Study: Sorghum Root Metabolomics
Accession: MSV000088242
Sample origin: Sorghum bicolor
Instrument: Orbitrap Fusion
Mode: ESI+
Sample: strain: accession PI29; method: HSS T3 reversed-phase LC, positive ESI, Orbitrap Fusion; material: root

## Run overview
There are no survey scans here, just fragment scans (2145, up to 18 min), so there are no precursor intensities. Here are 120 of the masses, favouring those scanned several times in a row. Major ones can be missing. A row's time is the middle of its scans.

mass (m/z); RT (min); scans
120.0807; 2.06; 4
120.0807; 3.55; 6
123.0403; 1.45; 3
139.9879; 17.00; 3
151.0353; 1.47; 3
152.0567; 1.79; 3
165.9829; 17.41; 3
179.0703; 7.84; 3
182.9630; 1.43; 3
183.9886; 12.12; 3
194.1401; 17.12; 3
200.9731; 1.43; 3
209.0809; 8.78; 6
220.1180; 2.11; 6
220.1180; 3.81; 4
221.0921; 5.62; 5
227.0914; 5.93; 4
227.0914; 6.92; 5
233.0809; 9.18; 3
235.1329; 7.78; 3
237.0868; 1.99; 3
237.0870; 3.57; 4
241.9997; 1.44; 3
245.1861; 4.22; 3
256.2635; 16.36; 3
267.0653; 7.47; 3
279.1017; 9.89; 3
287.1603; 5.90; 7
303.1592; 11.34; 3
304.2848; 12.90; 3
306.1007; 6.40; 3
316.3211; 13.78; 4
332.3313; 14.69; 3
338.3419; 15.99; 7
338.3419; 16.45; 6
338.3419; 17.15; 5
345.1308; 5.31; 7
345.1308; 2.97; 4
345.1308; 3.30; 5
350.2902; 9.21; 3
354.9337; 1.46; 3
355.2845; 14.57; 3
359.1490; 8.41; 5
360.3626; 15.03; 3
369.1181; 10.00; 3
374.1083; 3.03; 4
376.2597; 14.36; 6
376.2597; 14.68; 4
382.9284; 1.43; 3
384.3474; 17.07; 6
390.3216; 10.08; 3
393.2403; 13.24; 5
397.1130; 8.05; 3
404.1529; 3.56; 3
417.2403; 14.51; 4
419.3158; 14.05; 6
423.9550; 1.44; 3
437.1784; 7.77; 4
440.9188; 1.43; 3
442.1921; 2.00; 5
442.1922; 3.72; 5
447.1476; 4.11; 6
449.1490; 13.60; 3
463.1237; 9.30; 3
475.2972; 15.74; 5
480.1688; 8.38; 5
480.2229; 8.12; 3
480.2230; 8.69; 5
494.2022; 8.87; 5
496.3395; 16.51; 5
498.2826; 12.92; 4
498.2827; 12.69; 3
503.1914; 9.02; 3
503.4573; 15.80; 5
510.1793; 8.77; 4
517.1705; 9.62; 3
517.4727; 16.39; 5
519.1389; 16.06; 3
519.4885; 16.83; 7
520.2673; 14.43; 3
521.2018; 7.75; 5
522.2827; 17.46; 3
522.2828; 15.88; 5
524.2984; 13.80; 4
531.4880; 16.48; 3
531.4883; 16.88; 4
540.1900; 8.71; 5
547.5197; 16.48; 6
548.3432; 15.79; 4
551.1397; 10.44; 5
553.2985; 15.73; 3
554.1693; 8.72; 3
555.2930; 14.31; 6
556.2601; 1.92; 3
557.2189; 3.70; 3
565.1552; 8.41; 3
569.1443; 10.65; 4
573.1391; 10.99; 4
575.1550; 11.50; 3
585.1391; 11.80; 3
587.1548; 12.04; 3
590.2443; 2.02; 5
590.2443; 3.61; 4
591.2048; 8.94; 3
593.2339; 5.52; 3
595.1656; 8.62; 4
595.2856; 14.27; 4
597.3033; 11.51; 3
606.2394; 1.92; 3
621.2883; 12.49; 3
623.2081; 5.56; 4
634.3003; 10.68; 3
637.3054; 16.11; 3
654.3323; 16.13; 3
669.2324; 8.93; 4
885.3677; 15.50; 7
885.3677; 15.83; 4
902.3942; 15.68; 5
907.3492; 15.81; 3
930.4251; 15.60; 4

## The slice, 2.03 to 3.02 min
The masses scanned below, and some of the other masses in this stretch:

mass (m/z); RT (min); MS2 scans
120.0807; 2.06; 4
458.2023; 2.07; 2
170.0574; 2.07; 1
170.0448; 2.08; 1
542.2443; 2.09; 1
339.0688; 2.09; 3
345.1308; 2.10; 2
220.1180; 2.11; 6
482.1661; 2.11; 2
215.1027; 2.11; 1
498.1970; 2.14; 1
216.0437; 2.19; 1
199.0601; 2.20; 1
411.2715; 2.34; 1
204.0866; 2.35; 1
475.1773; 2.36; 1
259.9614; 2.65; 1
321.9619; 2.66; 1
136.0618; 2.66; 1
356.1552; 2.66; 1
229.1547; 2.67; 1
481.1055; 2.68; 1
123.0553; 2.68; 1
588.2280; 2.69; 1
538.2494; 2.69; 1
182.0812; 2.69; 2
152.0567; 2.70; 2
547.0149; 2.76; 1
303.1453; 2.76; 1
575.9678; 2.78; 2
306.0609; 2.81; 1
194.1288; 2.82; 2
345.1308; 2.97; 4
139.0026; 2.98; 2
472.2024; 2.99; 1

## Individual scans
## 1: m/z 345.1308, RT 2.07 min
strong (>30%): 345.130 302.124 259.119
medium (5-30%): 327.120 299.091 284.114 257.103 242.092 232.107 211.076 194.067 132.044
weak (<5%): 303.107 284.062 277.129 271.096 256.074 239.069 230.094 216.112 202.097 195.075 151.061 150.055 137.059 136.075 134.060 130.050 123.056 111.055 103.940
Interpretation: Reads as calcium adduct ion (CaC11H26N2O6Na+). (p = 0.56)

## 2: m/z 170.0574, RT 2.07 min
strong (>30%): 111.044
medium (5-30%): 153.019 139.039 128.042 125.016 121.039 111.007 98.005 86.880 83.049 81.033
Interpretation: Ranked ion formulas (unconfirmed): C4H13NO4P+, score 0.10. Low-mass fragments fit 139.039 C7H7O3+, 111.044 C6H7O2+, 111.007 C5H3O3+, 81.033 C5H5O+.

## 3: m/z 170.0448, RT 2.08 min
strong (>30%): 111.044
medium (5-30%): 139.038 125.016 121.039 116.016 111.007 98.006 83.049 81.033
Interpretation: Ion formula C7H8NO4+; adduct and structure open. (p = 0.99).
Annotated peaks:
- 81.033: C5H5O+
- 83.049: C5H7O+
- 111.007: C5H3O3+
- 111.044: C6H7O2+

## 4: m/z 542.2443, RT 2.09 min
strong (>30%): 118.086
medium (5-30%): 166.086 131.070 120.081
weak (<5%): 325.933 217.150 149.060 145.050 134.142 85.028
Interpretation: Tentative composition C22H40NO14+. (p = 0.53).
Annotated peaks:
- 118.086: C5H12NO2+
- 120.081: C8H10N+
- 131.070: C6H11O3+
- 145.050: C6H9O4+
- 166.086: C9H12NO2+

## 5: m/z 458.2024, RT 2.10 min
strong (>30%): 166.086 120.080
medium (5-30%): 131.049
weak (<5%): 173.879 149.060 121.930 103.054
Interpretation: Tentative composition C21H32NO10+. (p = 0.87). Class: Carboxylic acids and derivatives.
Annotated peaks:
- 120.080: C8H10N+
- 131.049: C9H7O+
- 149.060: C9H9O2+
- 166.086: C9H12NO2+

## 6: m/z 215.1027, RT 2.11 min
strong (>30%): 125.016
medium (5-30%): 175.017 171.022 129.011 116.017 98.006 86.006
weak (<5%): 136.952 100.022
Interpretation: Tentative composition C9H15N2O4+. Another ion of the same compound would help confirm this. Some main peaks are unassigned, so the spectrum may be mixed.

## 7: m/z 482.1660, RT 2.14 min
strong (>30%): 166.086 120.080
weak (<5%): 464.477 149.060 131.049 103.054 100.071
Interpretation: Low-mass fragments fit 166.086 C9H12NO2+, 120.080 C8H10N+. Commonly read as 120.080 (phenylalanine immonium), though other structures fit.

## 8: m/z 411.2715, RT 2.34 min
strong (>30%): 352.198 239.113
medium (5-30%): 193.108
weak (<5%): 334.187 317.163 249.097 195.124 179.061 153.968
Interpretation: Tentative composition C19H35N6O4+. (p = 0.58).
Annotated peaks:
- 193.108: C9H13N4O+
- 195.124: C9H15N4O+
- 239.113: C10H15N4O3+
- 352.198: C16H26N5O4+

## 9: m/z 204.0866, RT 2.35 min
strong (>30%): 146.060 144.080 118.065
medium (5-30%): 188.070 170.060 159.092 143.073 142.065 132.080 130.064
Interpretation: Tentative composition C8H14NO5+. The call may need more than this one scan. Some main peaks are unassigned, so the spectrum may be mixed.

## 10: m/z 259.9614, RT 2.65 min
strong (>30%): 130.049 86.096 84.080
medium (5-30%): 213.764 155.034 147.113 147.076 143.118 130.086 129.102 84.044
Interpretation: No confident match or formula.

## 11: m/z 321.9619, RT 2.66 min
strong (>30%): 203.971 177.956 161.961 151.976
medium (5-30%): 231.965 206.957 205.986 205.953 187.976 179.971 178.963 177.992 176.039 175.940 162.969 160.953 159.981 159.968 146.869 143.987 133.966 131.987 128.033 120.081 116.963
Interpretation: Reads as inorganic or metal-containing ion. (p = 0.80)

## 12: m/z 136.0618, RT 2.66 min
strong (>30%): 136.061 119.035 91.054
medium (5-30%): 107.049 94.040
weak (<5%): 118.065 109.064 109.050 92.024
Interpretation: Ion formula C5H6N5+; adduct and structure open.

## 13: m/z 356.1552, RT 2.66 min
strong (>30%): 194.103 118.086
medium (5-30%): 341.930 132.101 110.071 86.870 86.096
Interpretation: Low-mass fragments fit 132.101 C6H14NO2+, 118.086 C5H12NO2+, 110.071 C5H8N3+, 86.096 C5H12N+. Commonly read as 110.071 (histidine immonium), 86.096 (leucine or isoleucine immonium), though other structures fit.

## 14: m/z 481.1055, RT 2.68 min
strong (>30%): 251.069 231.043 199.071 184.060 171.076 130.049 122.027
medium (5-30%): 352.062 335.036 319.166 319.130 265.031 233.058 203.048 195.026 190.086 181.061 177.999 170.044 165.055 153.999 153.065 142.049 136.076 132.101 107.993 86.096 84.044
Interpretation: C16H25N4O9S2+; most likely C16H24N4O9S2 as [M+H]+. No structure assigned. (p = 0.71). Class: Carboxylic acids and derivatives.
Annotated peaks:
- 84.044: C4H6NO+
- 86.096: C5H12N+
- 107.993: C2H6NS2+
- 122.027: C3H8NO2S+
- 130.049: C5H8NO3+
- 132.101: C6H14NO2+
- 136.076: C8H10NO+
- 142.049: C6H8NO3+
- 153.065: C7H9N2O2+
- 153.999: C3H8NO2S2+
- 165.055: C9H9O3+
- 170.044: C7H8NO4+
- 171.076: C7H11N2O3+
- 177.999: C5H8NO2S2+
- 181.061: C8H9N2O3+
- 184.060: C8H10NO4+
- 190.086: C11H12NO2+
- 195.026: C13H7S+
- 199.071: C8H11N2O4+
- 265.031: C8H13N2O4S2+
- 319.130: C13H23N2O5S+
- 335.036: C11H15N2O6S2+
- 352.062: C11H18N3O6S2+

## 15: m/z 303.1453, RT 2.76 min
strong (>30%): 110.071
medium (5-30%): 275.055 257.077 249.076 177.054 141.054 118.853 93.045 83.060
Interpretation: C15H19N4O3+; most likely C15H18N4O3 as [M+H]+. No structure assigned. (p = 0.99). Class: Carboxylic acids and derivatives.
Annotated peaks:
- 83.060: C4H7N2+
- 93.045: C5H5N2+
- 110.071: C5H8N3+
- 141.054: C7H9O3+
- 177.054: C10H9O3+
Candidates for C15H18N4O3 [M+H]+, with the chance of each:
- 0.24 Histidinyl-Phenylalanine, NC(Cc1cnc[nH]1)C(=O)NC(Cc1ccccc1)C(=O)O
- 0.76 not listed

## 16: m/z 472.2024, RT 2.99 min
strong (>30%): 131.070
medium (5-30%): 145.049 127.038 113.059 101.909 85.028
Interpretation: C18H34NO13+; most likely C18H30O13 as [M+NH4]+. No structure assigned. (p = 0.99).
Annotated peaks:
- 85.028: C4H5O2+
- 113.059: C6H9O2+
- 127.038: C6H7O3+
- 131.070: C6H11O3+
- 145.049: C6H9O4+

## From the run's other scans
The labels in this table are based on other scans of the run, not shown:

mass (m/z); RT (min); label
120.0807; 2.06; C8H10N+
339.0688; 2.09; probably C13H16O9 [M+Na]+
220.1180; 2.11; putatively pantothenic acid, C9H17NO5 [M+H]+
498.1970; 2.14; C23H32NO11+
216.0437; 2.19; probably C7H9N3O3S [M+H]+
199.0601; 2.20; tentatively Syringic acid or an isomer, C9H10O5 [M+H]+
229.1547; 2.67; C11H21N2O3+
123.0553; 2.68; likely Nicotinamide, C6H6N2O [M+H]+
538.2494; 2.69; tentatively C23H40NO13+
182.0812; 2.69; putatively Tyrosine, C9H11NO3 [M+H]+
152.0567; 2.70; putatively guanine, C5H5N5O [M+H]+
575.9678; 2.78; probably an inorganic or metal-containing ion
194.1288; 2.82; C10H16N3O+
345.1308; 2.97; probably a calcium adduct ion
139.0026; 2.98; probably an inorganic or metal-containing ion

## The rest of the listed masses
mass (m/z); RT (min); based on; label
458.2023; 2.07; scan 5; tentatively C21H32NO10+
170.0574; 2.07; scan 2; no label
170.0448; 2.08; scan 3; C7H8NO4+
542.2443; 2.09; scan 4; tentatively C22H40NO14+
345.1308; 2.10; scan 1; probably a calcium adduct ion
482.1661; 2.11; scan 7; no label
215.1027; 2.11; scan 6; tentatively C9H15N2O4+ (the spectrum may be mixed)
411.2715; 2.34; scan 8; tentatively C19H35N6O4+
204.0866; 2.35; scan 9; tentatively C8H14NO5+ (the spectrum may be mixed)
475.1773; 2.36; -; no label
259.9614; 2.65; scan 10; no label
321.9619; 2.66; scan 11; probably an inorganic or metal-containing ion
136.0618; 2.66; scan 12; probably C5H6N5+
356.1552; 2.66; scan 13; no label
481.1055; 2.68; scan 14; probably C16H24N4O9S2 [M+H]+
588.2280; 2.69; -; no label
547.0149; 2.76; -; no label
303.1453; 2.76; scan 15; probably C15H18N4O3 [M+H]+
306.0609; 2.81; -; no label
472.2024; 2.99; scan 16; probably C18H30O13 [M+NH4]+